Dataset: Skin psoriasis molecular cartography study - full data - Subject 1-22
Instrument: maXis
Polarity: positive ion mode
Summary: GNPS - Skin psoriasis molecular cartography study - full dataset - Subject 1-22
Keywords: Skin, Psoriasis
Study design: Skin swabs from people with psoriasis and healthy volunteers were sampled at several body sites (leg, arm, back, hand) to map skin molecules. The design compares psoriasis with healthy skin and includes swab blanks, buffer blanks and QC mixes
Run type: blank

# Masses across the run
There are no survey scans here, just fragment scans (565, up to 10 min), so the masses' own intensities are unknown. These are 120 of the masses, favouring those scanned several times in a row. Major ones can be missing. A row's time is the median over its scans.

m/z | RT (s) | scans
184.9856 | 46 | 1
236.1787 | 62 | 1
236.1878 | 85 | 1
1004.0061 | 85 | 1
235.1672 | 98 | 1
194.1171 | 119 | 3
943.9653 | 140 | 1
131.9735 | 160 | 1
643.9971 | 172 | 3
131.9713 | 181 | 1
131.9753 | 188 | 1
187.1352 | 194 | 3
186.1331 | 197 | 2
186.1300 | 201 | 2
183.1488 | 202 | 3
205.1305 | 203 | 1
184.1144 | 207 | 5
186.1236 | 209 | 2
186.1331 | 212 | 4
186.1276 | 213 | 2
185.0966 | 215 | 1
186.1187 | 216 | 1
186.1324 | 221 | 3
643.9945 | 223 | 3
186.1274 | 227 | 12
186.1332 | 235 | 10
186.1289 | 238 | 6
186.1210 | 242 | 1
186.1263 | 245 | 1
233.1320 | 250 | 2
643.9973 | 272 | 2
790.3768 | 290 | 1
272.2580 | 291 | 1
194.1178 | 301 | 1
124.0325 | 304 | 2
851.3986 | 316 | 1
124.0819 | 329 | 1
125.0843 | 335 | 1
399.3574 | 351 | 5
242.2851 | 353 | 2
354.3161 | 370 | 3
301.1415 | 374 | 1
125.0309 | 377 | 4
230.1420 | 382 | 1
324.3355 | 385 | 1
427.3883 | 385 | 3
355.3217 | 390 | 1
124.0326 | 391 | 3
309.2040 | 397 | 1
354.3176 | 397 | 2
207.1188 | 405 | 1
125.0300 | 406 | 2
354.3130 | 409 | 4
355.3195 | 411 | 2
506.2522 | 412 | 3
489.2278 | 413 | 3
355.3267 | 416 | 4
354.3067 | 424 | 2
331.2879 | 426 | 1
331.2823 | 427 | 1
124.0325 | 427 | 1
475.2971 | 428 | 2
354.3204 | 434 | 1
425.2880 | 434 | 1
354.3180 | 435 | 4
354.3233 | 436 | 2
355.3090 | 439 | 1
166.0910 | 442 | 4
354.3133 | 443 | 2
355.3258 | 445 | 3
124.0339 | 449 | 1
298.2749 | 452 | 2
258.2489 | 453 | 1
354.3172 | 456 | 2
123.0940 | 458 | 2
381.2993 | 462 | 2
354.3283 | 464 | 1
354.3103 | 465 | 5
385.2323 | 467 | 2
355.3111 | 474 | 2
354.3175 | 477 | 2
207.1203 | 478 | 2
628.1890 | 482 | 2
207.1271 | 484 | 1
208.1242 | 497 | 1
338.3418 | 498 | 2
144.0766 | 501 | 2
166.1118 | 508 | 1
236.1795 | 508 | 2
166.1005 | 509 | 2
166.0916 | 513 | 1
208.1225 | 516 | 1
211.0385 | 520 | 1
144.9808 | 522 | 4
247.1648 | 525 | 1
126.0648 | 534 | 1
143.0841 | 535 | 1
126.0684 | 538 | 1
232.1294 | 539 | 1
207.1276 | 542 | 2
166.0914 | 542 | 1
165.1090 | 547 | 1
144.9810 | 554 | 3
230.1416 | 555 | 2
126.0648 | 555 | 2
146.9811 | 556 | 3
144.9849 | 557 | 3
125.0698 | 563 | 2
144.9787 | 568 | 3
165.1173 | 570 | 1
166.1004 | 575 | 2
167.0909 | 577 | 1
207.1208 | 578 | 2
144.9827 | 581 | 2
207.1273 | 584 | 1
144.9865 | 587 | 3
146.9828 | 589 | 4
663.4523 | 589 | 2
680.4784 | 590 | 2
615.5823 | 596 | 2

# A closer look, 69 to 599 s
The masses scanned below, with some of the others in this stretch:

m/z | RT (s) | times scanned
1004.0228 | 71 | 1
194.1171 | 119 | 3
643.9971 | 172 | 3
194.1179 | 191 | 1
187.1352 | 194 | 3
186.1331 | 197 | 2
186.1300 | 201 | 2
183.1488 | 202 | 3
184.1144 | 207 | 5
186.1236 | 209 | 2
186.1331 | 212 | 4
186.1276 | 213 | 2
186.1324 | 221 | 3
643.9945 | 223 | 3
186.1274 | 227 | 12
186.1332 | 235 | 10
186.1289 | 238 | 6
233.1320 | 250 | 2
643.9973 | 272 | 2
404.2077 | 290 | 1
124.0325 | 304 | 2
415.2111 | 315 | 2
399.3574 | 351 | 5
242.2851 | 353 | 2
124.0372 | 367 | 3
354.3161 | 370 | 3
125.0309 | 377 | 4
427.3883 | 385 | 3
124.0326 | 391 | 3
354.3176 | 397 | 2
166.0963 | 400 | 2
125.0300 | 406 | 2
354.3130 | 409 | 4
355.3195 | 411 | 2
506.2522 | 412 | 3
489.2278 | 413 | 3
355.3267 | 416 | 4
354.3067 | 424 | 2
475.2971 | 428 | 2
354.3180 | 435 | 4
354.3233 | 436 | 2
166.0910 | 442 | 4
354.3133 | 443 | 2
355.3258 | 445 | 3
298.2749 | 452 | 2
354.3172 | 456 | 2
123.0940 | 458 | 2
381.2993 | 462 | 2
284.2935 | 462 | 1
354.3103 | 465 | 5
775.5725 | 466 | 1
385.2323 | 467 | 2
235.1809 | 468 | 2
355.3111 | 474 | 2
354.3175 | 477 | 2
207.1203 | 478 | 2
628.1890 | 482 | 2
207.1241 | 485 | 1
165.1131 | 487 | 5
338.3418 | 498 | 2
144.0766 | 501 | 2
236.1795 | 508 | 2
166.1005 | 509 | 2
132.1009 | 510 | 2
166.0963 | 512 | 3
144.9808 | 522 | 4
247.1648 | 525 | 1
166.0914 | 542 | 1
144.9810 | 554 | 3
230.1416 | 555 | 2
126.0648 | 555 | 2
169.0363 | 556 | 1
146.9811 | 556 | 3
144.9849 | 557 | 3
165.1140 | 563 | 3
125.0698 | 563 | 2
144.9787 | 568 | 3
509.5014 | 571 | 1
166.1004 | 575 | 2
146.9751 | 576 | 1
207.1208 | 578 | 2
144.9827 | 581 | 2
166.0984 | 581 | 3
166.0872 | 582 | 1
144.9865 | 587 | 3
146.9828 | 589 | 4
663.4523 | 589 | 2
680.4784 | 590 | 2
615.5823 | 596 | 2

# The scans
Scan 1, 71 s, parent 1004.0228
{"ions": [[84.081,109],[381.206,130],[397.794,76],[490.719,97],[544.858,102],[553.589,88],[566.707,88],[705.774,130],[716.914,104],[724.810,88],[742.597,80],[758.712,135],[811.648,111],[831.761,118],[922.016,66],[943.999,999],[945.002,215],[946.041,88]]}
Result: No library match. No formula scored well. Losses from the precursor: C2H4O2 to 943.999. Fragments with one fitting formula: 84.081 C5H10N+.

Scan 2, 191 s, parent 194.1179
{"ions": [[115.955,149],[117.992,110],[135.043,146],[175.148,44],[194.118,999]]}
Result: Ion formula probably C11H16NO2+.

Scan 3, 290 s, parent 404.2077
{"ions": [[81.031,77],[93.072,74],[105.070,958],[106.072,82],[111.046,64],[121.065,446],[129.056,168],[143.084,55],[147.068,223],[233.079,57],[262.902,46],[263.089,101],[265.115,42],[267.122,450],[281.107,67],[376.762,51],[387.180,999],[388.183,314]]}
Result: Composition C22H30NO6+; not identified further.
Fragment ions: m/z 105.070 C8H9+; m/z 121.065 C8H9O+; m/z 267.122 C14H19O5+; m/z 387.180 C22H27O6+ (loss of NH3)

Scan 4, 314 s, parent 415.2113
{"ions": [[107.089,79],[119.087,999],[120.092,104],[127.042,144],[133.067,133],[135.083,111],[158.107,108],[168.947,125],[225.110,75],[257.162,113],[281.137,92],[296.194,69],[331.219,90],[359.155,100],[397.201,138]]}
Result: Ion C24H31O6+, likely [M+H]+ of C24H30O6; structure open.
Possible structures for C24H30O6 [M+H]+ (probability): Dimethyldibenzylidene sorbitol, Cc1ccc(C2OC3COC(c4ccc(C)c(C)c4)OC3C(C(O)CO)O2)cc1C (0.38); CCc1ccc(C2OC3COC(c4ccc(CC)cc4)OC3C(C(O)CO)O2)cc1 (0.18); Austinoneol, C=C1C2(C)CC3=C(C)C4(C=CC(=O)OC4(C)C)CCC3(C)C1(C(=O)OC)C(=O)C2O (0.05); not listed (0.39)
Fragment ions: m/z 119.087 C9H11+; m/z 281.137 C15H21O5+; m/z 397.201 C24H29O5+ (loss of H2O)

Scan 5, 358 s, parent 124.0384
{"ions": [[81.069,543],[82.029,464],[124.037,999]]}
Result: Ion formula probably C6H6NO2+. May be an in-source fragment.

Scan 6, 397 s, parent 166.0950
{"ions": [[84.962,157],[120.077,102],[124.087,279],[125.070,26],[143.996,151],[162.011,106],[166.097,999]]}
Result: Ion C8H12N3O+, likely [M+H]+ of C8H11N3O; structure open.

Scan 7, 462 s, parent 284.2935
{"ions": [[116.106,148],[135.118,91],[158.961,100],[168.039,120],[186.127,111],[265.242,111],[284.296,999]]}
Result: Ion formula probably C18H38NO+.

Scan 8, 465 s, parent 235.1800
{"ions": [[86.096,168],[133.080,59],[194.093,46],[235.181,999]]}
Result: Ion C14H23N2O+, likely [M+H]+ of C14H22N2O; structure open.
Fragment ions: m/z 86.096 C5H12N+; m/z 235.181 C14H23N2O+ precursor

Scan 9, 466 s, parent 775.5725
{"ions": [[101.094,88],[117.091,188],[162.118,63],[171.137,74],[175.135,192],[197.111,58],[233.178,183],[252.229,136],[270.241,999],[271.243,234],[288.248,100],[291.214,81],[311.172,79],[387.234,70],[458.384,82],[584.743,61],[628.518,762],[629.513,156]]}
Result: Ion formula probably C42H80NO11+. The selected precursor is its M+1 isotope peak.

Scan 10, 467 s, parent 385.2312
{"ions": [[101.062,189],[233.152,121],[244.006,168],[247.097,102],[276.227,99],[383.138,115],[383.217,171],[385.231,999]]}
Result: Ion formula probably C22H34NaO4+. A better scan would help confirm this.

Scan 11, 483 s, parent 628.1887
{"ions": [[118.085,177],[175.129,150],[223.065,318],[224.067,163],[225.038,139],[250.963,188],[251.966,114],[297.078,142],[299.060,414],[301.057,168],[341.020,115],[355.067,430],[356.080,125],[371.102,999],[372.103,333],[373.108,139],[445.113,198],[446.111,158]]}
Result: Ion formula probably C27H34NO16+.
Fragment ions: m/z 224.067 C11H12O5+•; m/z 225.038 C10H9O6+; m/z 297.078 C20H11NO2+•; m/z 299.060 C9H15O11+; m/z 301.057 C12H13O9+; m/z 355.067 C15H15O10+; m/z 356.080 C11H18NO12+; m/z 371.102 C19H17NO7+•; m/z 445.113 C22H21O10+

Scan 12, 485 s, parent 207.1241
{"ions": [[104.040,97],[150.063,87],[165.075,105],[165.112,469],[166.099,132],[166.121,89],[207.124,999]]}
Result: Ion C10H15N4O+, likely [M+H]+ of C10H14N4O; structure open. A better scan would help confirm this.
Fragment ions: m/z 165.112 C8H13N4+ (loss of C2H2O); m/z 166.121 C8H14N4+•; m/z 207.124 C10H15N4O+ precursor

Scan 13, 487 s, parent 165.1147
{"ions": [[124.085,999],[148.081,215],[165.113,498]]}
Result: Ion formula probably C8H13N4+. A better scan would help confirm this.

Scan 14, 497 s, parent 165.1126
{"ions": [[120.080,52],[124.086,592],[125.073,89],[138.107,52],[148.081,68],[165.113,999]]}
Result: Composition C8H13N4+; not identified further.
Fragment ions: m/z 124.086 C6H10N3+ (loss of C2H3N); m/z 165.113 C8H13N4+ precursor

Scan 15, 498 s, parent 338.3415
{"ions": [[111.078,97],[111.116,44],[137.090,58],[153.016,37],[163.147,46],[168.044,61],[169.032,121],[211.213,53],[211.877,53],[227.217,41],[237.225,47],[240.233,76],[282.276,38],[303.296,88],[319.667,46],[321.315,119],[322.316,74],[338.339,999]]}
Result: Ion formula probably C22H44NO+.

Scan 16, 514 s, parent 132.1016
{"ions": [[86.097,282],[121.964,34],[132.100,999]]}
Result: Ion C6H14NO2+, likely [M+H]+ of C6H13NO2; structure open. A better scan would help confirm this.
Possible structures for C6H13NO2 [M+H]+ (probability): Isoleucine, CCC(C)C(N)C(=O)O (0.25); Leucine, CC(C)CC(N)C(=O)O (0.03); not listed (0.72)
Fragment ions: m/z 86.097 C5H12N+ (loss of CH2O2); m/z 132.100 C6H14NO2+ precursor

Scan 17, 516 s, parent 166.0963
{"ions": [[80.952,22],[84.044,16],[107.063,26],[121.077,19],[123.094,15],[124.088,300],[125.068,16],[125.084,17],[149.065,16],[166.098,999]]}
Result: Ion C8H12N3O+, likely [M+H]+ of C8H11N3O; structure open.
Fragment ions: m/z 84.044 C4H6NO+ (loss of C4H6N2); m/z 121.077 C7H9N2+ (loss of CH3NO); m/z 124.088 C6H10N3+ (loss of C2H2O); m/z 166.098 C8H12N3O+ precursor

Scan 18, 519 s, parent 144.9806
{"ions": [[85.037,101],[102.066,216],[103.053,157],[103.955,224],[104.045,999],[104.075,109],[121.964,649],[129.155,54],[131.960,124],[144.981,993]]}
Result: Ion formula probably C2H7ClO3P+. A better scan would help confirm this. Some main peaks are unassigned, so the spectrum may be mixed.

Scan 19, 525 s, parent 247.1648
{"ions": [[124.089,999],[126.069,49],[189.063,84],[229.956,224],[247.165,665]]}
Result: Ion formula probably C12H19N6+. A better scan would help confirm this. Some main peaks are unassigned, so the spectrum may be mixed.

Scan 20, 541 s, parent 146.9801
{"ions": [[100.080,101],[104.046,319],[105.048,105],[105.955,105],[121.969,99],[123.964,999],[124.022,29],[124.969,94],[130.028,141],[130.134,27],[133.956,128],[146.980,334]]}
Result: Likely inorganic or metal-containing ion.

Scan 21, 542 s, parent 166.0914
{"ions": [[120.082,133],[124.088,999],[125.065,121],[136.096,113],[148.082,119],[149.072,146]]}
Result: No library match. No formula scored well.

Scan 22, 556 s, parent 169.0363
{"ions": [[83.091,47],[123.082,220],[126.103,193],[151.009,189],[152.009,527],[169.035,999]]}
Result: Ion formula probably C5H5N4O3+.

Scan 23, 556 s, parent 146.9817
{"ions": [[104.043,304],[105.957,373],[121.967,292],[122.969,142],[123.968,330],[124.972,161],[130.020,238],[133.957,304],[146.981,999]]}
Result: Likely inorganic or metal-containing ion.

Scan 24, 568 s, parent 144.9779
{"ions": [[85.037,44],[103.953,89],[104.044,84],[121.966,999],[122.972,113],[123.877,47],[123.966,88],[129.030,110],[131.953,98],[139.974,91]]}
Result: Likely inorganic or metal-containing ion.

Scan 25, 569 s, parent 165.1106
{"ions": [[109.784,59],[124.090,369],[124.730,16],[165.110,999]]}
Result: Ion formula probably C6H14N4Na+. A better scan would help confirm this.

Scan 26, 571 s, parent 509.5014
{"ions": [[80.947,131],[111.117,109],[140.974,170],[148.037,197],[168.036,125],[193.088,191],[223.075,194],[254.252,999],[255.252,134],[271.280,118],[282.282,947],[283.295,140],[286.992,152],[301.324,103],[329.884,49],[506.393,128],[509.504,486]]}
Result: Ion formula probably C32H65N2O2+. A better scan would help confirm this. Some main peaks are unassigned, so the spectrum may be mixed.

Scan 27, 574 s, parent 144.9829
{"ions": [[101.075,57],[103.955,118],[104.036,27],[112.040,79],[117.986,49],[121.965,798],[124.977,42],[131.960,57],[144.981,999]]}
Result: Likely inorganic or metal-containing ion.

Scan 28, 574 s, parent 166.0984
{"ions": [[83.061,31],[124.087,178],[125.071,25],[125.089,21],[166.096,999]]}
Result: Ion C8H12N3O+, likely [M+H]+ of C8H11N3O; structure open.
Possible structures for C8H11N3O [M+H]+ (probability): N-(4,6-dimethylpyrimidin-2-yl)acetamide, CC(=O)Nc1nc(C)cc(C)n1 (0.05); N-(2,5-dimethylpyrimidin-4-yl)acetamide, CC(=O)Nc1nc(C)ncc1C (in silico) (0.05); not listed (0.90)
Fragment ions: m/z 83.061 C4H7N2+ (loss of C4H5NO); m/z 124.087 C6H10N3+ (loss of C2H2O); m/z 125.071 C6H9N2O+ (loss of C2H3N); m/z 166.096 C8H12N3O+ precursor

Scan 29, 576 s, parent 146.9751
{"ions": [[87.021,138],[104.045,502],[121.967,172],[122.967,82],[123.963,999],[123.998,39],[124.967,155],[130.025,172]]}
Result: Likely inorganic or metal-containing ion. A better scan would help confirm this.

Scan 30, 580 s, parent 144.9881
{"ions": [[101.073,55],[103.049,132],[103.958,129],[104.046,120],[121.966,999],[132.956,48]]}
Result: Likely inorganic or metal-containing ion. A better scan would help confirm this.

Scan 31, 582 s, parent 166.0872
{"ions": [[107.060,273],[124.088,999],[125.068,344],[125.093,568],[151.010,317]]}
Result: Ion formula probably C9H12NO2+.

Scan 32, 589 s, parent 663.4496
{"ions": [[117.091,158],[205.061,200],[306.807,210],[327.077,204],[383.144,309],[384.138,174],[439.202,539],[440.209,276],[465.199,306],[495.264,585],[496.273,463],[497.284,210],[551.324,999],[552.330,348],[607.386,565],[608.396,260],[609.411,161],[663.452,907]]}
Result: Ion formula probably C42H64O4P+.
Fragment ions: m/z 205.061 C8H14O4P+; m/z 327.077 C18H16O4P+; m/z 439.202 C26H32O4P+; m/z 440.209 C26H33O4P+•; m/z 495.264 C30H40O4P+; m/z 496.273 C30H41O4P+•; m/z 497.284 C30H42O4P+; m/z 551.324 C34H48O4P+; m/z 607.386 C38H56O4P+ (loss of C4H8); m/z 608.396 C38H57O4P+•; m/z 609.411 C38H58O4P+ (loss of C4H6); m/z 663.452 C42H64O4P+ precursor

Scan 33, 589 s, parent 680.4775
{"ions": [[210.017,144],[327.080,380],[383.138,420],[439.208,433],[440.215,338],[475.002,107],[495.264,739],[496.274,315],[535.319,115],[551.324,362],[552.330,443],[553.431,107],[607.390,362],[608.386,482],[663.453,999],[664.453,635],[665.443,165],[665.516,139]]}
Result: Composition C42H67NO4P+; not identified further.
Fragment ions: m/z 383.138 C22H24O4P+; m/z 495.264 C30H40O4P+; m/z 496.274 C30H41O4P+•; m/z 535.319 C33H46NO3P+•; m/z 551.324 C34H48O4P+; m/z 553.431 C39H55NO+•; m/z 607.390 C38H56O4P+ (loss of C4H11N); m/z 608.386 C37H55NO4P+ (loss of C5H12); m/z 663.453 C42H64O4P+ (loss of NH3); m/z 664.453 C41H63NO4P+ (loss of CH4)

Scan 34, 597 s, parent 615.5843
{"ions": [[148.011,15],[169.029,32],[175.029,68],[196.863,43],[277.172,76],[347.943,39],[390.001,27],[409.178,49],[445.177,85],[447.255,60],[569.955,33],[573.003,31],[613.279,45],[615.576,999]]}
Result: Ion formula probably C38H76N2NaO2+. Another ion of the same compound would help confirm this.

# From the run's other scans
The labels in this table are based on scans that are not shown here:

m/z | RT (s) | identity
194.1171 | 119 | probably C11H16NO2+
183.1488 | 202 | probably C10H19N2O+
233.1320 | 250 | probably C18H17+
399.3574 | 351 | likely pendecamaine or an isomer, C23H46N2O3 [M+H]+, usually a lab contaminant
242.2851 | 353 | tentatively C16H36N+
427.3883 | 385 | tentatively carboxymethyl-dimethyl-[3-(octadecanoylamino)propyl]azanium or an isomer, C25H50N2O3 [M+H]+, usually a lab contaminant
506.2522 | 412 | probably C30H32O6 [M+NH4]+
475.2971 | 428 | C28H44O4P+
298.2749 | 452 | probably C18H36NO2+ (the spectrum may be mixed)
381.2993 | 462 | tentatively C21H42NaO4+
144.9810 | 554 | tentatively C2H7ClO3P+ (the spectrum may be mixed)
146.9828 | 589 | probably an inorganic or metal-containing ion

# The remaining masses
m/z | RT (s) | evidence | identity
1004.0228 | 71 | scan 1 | not assigned
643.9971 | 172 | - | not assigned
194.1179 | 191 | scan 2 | tentatively C11H16NO2+
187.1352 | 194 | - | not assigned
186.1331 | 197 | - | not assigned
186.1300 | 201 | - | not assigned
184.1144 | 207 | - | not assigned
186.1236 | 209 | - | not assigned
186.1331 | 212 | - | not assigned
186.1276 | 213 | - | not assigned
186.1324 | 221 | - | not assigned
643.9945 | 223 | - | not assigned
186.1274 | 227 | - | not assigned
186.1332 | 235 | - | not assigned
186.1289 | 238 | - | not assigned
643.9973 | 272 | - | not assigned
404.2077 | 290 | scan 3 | C22H30NO6+
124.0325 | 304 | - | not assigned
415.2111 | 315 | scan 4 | probably C24H30O6 [M+H]+
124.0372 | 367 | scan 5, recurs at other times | tentatively C6H6NO2+ (perhaps background, or a peak's tail)
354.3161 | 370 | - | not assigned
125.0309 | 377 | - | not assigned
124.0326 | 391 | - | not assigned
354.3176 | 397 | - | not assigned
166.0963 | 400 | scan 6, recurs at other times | probably C8H11N3O [M+H]+ (perhaps background, or a peak's tail)
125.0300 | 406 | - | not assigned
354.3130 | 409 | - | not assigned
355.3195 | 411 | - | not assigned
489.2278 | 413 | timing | probably [M+H]+ of the molecule that gives 506.2522 (C30H32O6)
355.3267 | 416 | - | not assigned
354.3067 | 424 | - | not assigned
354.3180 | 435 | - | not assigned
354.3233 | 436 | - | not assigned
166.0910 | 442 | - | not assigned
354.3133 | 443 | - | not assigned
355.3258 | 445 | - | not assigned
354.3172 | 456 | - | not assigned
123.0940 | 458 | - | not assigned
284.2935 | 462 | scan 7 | tentatively C18H38NO+
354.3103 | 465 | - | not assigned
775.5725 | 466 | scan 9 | perhaps an isotope peak of C42H80NO11+
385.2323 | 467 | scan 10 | tentatively C22H34NaO4+
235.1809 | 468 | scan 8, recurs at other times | probably C14H22N2O [M+H]+ (perhaps background, or a peak's tail)
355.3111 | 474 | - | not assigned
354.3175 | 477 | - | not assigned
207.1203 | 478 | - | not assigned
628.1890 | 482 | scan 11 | tentatively C27H34NO16+
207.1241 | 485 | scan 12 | probably C10H14N4O [M+H]+
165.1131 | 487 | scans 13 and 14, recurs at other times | tentatively C8H13N4+ (perhaps background, or a peak's tail)
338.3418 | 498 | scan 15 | tentatively C22H44NO+
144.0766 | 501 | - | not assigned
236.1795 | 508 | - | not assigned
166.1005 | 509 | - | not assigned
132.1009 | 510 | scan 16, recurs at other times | probably C6H13NO2 [M+H]+ (perhaps background, or a peak's tail)
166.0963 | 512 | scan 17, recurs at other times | probably C8H11N3O [M+H]+ (perhaps background, or a peak's tail)
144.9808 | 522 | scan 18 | tentatively C2H7ClO3P+ (the spectrum may be mixed)
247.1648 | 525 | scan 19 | tentatively C12H19N6+ (the spectrum may be mixed)
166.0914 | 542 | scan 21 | not assigned
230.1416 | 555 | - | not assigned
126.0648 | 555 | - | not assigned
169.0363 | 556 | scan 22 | tentatively C5H5N4O3+
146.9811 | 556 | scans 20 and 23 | probably an inorganic or metal-containing ion
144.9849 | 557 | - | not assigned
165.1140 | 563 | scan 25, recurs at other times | tentatively C6H14N4Na+ (perhaps background, or a peak's tail)
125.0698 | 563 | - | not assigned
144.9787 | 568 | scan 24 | probably an inorganic or metal-containing ion
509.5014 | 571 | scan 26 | tentatively C32H65N2O2+ (the spectrum may be mixed)
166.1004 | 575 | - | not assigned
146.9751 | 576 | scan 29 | probably an inorganic or metal-containing ion
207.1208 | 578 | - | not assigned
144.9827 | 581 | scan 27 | probably an inorganic or metal-containing ion
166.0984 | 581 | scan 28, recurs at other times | probably C8H11N3O [M+H]+ (perhaps background, or a peak's tail)
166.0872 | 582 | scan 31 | tentatively C9H12NO2+
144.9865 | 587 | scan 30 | probably an inorganic or metal-containing ion
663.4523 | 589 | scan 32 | tentatively C42H64O4P+
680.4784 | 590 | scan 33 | C42H67NO4P+
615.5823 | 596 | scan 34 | tentatively C38H76N2NaO2+

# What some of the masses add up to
- At 412 s, 2 masses probably come from one molecule, C30H32O6: 506.2522 [M+NH4]+ and 489.2278 [M+H]+.